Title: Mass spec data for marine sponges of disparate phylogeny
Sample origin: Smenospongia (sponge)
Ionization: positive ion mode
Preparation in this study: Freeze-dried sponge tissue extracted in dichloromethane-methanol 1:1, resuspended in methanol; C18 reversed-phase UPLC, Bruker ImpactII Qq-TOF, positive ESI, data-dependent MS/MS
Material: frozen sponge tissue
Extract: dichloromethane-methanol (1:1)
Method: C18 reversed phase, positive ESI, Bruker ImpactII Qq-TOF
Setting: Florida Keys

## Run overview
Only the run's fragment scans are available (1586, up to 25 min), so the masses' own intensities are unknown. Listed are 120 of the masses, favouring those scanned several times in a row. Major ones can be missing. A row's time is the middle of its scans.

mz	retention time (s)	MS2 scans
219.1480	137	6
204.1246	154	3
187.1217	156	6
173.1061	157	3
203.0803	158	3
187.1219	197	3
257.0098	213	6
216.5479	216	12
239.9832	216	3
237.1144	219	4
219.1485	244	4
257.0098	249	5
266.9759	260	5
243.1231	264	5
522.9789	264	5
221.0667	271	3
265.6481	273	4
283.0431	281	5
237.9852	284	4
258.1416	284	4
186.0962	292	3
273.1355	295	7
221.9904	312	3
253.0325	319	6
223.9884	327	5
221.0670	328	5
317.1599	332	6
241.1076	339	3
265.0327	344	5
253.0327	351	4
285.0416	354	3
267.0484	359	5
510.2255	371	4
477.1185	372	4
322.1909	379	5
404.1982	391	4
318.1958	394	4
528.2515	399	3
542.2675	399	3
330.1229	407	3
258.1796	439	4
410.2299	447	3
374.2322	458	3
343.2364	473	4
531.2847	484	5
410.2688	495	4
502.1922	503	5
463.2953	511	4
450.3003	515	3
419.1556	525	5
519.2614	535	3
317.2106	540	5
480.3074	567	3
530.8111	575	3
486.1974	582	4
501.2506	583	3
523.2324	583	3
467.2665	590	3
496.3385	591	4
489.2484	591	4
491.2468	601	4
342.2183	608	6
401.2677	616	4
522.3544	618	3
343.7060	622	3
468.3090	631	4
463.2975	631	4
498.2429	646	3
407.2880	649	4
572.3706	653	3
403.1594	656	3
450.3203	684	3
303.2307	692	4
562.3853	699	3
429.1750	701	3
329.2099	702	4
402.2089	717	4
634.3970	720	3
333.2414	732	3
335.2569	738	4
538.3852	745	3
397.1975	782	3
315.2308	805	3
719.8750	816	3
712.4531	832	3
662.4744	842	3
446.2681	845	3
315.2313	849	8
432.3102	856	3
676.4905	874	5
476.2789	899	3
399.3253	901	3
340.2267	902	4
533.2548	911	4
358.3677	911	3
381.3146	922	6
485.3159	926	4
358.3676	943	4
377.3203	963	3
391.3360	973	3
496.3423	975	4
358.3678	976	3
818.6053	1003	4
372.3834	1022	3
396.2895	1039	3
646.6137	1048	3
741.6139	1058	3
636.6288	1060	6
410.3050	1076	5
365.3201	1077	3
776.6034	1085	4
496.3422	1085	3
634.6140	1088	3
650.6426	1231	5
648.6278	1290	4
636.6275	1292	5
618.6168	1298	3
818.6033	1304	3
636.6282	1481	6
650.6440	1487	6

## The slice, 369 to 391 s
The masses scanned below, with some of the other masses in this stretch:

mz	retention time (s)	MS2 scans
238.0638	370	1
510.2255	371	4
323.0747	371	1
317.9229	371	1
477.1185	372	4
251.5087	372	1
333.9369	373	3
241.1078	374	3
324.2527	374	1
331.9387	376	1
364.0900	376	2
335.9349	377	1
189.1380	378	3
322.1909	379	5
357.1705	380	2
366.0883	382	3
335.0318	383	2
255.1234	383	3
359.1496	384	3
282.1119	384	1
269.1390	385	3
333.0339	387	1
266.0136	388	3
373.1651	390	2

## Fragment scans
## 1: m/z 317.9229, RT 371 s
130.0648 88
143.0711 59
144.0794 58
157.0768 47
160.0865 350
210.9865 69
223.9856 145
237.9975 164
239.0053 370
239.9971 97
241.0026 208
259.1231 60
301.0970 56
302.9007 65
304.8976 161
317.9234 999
Ion C9H10Br2N3+, likely [M+H]+ of C9H9Br2N3; structure open. (p = 0.97).
Assigned peaks: 130.0648: C9H8N+ (H2Br2N2 lost); 160.0865: C9H10N3+ (Br2 lost); 210.9865: C8H8BrN2+ (CH2BrN lost); 237.9975: C9H9BrN3+ (HBr lost); 239.0053: C9H10BrN3+•; 302.9007: C8H7Br2N3+•; 317.9234: C9H10Br2N3+ precursor

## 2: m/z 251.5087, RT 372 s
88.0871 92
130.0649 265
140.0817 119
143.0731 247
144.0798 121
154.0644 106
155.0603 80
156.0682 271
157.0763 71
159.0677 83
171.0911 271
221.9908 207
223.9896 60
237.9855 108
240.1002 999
Formula: undetermined. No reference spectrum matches.

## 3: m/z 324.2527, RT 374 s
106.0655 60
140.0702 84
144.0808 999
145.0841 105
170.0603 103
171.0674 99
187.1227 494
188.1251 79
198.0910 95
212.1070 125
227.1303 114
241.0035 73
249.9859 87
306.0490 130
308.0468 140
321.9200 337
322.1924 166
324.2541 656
Tentative composition C19H34NO3+.

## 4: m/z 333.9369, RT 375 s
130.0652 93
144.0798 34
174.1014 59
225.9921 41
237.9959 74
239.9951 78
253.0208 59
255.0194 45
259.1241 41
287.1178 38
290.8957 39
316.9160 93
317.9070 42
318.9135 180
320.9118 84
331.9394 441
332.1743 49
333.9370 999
Fragments with one fitting formula: 130.0652 C9H8N+. Commonly read as 130.0652 (indole methylene), though other structures fit. Formula: undetermined. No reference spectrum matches.

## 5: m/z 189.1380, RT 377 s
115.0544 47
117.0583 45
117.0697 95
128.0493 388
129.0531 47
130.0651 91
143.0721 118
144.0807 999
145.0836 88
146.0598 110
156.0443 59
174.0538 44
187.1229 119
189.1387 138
Ion C12H17N2+, likely [M+H]+ of C12H16N2; structure open. (p = 0.97). Class: Indoles and derivatives.
Assigned peaks: 115.0544: C9H7+ (C3H10N2 lost); 117.0697: C9H9+ (C3H8N2 lost); 130.0651: C9H8N+ (C3H9N lost); 143.0721: C10H9N+•; 144.0807: C10H10N+ (C2H7N lost); 189.1387: C12H17N2+ precursor

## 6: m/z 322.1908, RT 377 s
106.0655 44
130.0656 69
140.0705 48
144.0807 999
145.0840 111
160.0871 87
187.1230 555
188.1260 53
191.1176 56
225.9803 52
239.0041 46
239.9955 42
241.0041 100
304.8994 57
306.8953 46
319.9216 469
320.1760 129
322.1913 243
Tentative composition C20H24N3O+. (p = 0.81).
Assigned peaks: 106.0655: C7H8N+; 130.0656: C9H8N+ (C11H16N2O lost); 144.0807: C10H10N+ (C10H14N2O lost); 160.0871: C9H10N3+ (C11H14O lost); 187.1230: C12H15N2+ (C8H9NO lost); 191.1176: C11H15N2O+ (C9H9N lost); 322.1913: C20H24N3O+ precursor

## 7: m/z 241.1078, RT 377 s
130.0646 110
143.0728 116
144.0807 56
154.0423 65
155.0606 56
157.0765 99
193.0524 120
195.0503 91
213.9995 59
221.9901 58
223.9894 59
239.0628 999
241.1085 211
Tentative composition C13H13N4O+. This spectrum alone may not be enough to confirm it. Some main peaks are unassigned, so the spectrum may be mixed.

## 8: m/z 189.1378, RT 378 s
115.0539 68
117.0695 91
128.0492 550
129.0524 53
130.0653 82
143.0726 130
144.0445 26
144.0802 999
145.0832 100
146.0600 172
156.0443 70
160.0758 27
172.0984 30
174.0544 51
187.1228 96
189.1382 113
Ion C12H17N2+, likely [M+H]+ of C12H16N2; structure open. (p = 0.96).
Assigned peaks: 115.0539: C9H7+ (C3H10N2 lost); 117.0695: C9H9+ (C3H8N2 lost); 130.0653: C9H8N+ (C3H9N lost); 143.0726: C10H9N+•; 144.0802: C10H10N+ (C2H7N lost); 189.1382: C12H17N2+ precursor

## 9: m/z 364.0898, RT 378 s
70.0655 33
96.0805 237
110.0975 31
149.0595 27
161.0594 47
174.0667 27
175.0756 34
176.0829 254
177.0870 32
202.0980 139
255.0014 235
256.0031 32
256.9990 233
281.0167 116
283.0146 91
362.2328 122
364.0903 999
Fragments with one fitting formula: 96.0805 C6H10N+, 70.0655 C4H8N+. Tentative formulas, best first: C12H19N3O8P+ 0.38. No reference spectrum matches.

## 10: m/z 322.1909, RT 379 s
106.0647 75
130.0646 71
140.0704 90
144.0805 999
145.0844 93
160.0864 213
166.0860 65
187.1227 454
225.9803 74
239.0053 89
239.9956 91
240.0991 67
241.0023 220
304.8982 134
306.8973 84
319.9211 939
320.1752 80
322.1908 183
Tentative composition C20H24N3O+. (p = 0.81).
Assigned peaks: 106.0647: C7H8N+; 130.0646: C9H8N+ (C11H16N2O lost); 144.0805: C10H10N+ (C10H14N2O lost); 160.0864: C9H10N3+ (C11H14O lost); 187.1227: C12H15N2+ (C8H9NO lost); 322.1908: C20H24N3O+ precursor

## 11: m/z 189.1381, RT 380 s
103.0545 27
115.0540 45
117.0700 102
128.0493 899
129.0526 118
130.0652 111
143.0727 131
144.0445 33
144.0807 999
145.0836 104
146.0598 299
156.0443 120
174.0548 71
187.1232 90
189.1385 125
Tentative composition C12H17N2+. This spectrum alone may not be enough to confirm it.

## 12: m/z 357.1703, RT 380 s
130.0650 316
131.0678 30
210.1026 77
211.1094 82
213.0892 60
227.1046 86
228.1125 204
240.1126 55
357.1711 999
Tentative composition C22H21N4O+. (p = 0.70).
Assigned peaks: 130.0650: C9H8N+; 210.1026: C13H12N3+ (C9H9NO lost); 211.1094: C13H13N3+•; 213.0892: C12H11N3O+•; 227.1046: C13H13N3O+•; 228.1125: C13H14N3O+ (C9H7N lost); 240.1126: C14H14N3O+ (C8H7N lost); 357.1711: C22H21N4O+ precursor

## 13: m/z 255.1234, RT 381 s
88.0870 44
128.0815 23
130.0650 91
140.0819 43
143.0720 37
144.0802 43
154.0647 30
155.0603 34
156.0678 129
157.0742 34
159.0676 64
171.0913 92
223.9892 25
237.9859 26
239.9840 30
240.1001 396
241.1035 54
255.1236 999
Ion C14H15N4O+, likely [M+H]+ of C14H14N4O; structure open. (p = 0.94).
Ranked candidates for C14H14N4O [M+H]+: [H]N=C1N(C)C(=O)C(=Cc2c[nH]c3ccccc23)N1C, p=30%; CN=C1N=C(O)C(=Cc2c[nH]c3ccccc23)N1C, p=20%; CNc1nc(C=C2C=Nc3ccccc32)c(O)n1C, p=11%; none of these, p=39%
Assigned peaks: 128.0815: C5H10N3O+ (C9H5N lost); 130.0650: C9H8N+ (C5H7N3O lost); 140.0819: C6H10N3O+ (C8H5N lost); 144.0802: C10H10N+ (C4H5N3O lost); 154.0647: C11H8N+ (C3H7N3O lost); 155.0603: C10H7N2+ (C4H8N2O lost); 156.0678: C10H8N2+•; 159.0676: C10H9NO+•; 171.0913: C11H11N2+ (C3H4N2O lost); 240.1001: C13H12N4O+•; 255.1236: C14H15N4O+ precursor

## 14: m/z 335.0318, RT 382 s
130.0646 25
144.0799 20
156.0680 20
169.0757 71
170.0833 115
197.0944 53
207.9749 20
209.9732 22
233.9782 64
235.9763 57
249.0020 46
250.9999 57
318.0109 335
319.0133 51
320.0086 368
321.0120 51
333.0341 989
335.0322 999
Likely metal adduct ion. (p = 0.55)

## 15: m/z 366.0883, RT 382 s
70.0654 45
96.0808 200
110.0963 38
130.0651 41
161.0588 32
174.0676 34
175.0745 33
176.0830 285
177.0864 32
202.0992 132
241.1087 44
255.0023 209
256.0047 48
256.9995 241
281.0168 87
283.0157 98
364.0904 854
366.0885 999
Fragments with one fitting formula: 96.0808 C6H10N+, 70.0654 C4H8N+. Formula: undetermined. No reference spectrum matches.

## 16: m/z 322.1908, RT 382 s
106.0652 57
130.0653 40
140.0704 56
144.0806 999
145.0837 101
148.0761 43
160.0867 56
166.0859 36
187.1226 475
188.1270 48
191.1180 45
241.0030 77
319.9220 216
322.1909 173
Tentative composition C20H24N3O+. (p = 0.81).
Assigned peaks: 106.0652: C7H8N+; 130.0653: C9H8N+ (C11H16N2O lost); 144.0806: C10H10N+ (C10H14N2O lost); 148.0761: C9H10NO+ (C11H14N2 lost); 160.0867: C9H10N3+ (C11H14O lost); 187.1226: C12H15N2+ (C8H9NO lost); 191.1180: C11H15N2O+ (C9H9N lost); 322.1909: C20H24N3O+ precursor

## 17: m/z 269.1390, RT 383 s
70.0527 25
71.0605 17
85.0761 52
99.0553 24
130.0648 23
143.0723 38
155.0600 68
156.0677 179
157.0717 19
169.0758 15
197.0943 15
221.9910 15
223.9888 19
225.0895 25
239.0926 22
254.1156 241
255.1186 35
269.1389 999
Ion C15H17N4O+, likely [M+H]+ of C15H16N4O; structure open. (p = 0.97).
Assigned peaks: 71.0605: C3H7N2+ (C12H10N2O lost); 85.0761: C4H9N2+ (C11H8N2O lost); 99.0553: C4H7N2O+ (C11H10N2 lost); 130.0648: C9H8N+ (C6H9N3O lost); 143.0723: C10H9N+•; 155.0600: C10H7N2+ (C5H10N2O lost); 156.0677: C10H8N2+•; 169.0758: C11H9N2+ (C4H8N2O lost); 225.0895: C13H11N3O+•; 239.0926: C13H11N4O+ (C2H6 lost); 254.1156: C14H14N4O+•; 269.1389: C15H17N4O+ precursor

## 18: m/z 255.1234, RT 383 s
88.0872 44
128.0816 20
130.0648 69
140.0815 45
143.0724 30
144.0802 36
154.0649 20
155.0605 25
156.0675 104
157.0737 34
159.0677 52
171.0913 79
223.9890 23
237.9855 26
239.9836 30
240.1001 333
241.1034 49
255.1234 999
Ion C14H15N4O+, likely [M+H]+ of C14H14N4O; structure open. (p = 0.94).
Ranked candidates for C14H14N4O [M+H]+: [H]N=C1N(C)C(=O)C(=Cc2c[nH]c3ccccc23)N1C, p=30%; CN=C1N=C(O)C(=Cc2c[nH]c3ccccc23)N1C, p=20%; CNc1nc(C=C2C=Nc3ccccc32)c(O)n1C, p=11%; none of these, p=39%
Assigned peaks: 128.0816: C5H10N3O+ (C9H5N lost); 130.0648: C9H8N+ (C5H7N3O lost); 140.0815: C6H10N3O+ (C8H5N lost); 144.0802: C10H10N+ (C4H5N3O lost); 154.0649: C11H8N+ (C3H7N3O lost); 155.0605: C10H7N2+ (C4H8N2O lost); 156.0675: C10H8N2+•; 159.0677: C10H9NO+•; 171.0913: C11H11N2+ (C3H4N2O lost); 240.1001: C13H12N4O+•; 255.1234: C14H15N4O+ precursor

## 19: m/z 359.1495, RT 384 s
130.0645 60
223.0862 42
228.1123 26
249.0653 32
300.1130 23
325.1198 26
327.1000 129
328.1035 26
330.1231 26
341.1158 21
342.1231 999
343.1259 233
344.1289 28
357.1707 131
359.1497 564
Tentative composition C21H19N4O2+. (p = 0.51).
Assigned peaks: 130.0645: C9H8N+; 223.0862: C14H11N2O+ (C7H8N2O lost); 327.1000: C20H13N3O2+•; 342.1231: C21H16N3O2+ (NH3 lost); 359.1497: C21H19N4O2+ precursor

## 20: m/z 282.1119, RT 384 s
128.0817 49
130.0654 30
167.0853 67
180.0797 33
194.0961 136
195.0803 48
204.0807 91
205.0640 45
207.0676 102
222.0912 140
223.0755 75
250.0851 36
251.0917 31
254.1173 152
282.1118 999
Ion C17H16NO3+, likely [M+H]+ of C17H15NO3; structure open. (p = 0.82).
Assigned peaks: 130.0654: C9H8N+ (C8H8O3 lost); 167.0853: C13H11+ (C4H5NO3 lost); 180.0797: C13H10N+ (C4H6O3 lost); 194.0961: C14H12N+ (C3H4O3 lost); 195.0803: C14H11O+ (C3H5NO2 lost); 204.0807: C15H10N+ (C2H6O3 lost); 205.0640: C15H9O+ (C2H7NO2 lost); 207.0676: C14H9NO+•; 222.0912: C15H12NO+ (C2H4O2 lost); 223.0755: C15H11O2+ (C2H5NO lost); 250.0851: C16H12NO2+ (CH4O lost); 254.1173: C16H16NO2+ (CO lost); 282.1118: C17H16NO3+ precursor

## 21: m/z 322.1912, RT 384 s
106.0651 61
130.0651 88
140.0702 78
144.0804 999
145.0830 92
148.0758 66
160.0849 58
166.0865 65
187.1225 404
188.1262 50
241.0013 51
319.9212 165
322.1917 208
Tentative composition C20H24N3O+. (p = 0.81).
Assigned peaks: 106.0651: C7H8N+; 130.0651: C9H8N+ (C11H16N2O lost); 144.0804: C10H10N+ (C10H14N2O lost); 148.0758: C9H10NO+ (C11H14N2 lost); 187.1225: C12H15N2+ (C8H9NO lost); 322.1917: C20H24N3O+ precursor

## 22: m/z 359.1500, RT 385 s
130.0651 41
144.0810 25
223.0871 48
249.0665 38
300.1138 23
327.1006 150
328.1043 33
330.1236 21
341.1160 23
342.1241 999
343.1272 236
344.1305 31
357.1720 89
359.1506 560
Tentative composition C21H19N4O2+. (p = 0.51).
Assigned peaks: 130.0651: C9H8N+; 223.0871: C14H11N2O+ (C7H8N2O lost); 327.1006: C20H13N3O2+•; 342.1241: C21H16N3O2+ (NH3 lost); 359.1506: C21H19N4O2+ precursor

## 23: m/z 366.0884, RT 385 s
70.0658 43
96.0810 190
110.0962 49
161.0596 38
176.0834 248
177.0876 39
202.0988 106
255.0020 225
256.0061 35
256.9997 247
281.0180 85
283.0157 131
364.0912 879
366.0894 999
Fragments with one fitting formula: 110.0962 C7H12N+, 96.0810 C6H10N+. Formula: undetermined. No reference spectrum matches.

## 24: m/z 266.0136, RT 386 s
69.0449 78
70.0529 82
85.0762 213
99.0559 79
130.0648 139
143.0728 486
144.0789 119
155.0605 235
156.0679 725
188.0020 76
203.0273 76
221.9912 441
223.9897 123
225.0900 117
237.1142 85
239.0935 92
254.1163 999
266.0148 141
Formula: undetermined. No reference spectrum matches.

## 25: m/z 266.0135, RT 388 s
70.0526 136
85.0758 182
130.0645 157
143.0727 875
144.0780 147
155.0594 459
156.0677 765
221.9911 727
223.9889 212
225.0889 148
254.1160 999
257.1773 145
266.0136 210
Formula: undetermined. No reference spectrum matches.

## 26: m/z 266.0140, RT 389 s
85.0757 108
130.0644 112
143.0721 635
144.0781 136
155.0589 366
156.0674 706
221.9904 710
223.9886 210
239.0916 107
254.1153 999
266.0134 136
Formula: undetermined. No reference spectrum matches.

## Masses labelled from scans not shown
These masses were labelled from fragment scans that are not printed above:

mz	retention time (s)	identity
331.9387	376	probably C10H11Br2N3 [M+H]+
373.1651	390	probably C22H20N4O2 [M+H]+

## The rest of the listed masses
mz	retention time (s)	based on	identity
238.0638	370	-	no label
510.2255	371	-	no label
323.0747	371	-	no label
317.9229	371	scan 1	probably C9H9Br2N3 [M+H]+
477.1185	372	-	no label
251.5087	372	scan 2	no label
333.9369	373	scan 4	no label
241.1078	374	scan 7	tentatively C13H13N4O+ (the spectrum may be mixed)
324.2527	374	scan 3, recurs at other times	tentatively C19H34NO3+ (perhaps background, or a peak's tail)
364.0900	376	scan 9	no label
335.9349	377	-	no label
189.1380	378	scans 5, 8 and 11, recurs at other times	probably C12H16N2 [M+H]+ (perhaps background, or a peak's tail)
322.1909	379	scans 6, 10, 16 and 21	tentatively C20H24N3O+
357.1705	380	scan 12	tentatively C22H21N4O+
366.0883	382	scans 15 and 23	no label
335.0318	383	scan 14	probably a metal adduct ion
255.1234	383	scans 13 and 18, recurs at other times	probably C14H14N4O [M+H]+ (perhaps background, or a peak's tail)
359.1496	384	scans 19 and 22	tentatively C21H19N4O2+
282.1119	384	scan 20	probably C17H15NO3 [M+H]+
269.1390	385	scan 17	probably C15H16N4O [M+H]+
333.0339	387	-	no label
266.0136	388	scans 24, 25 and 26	no label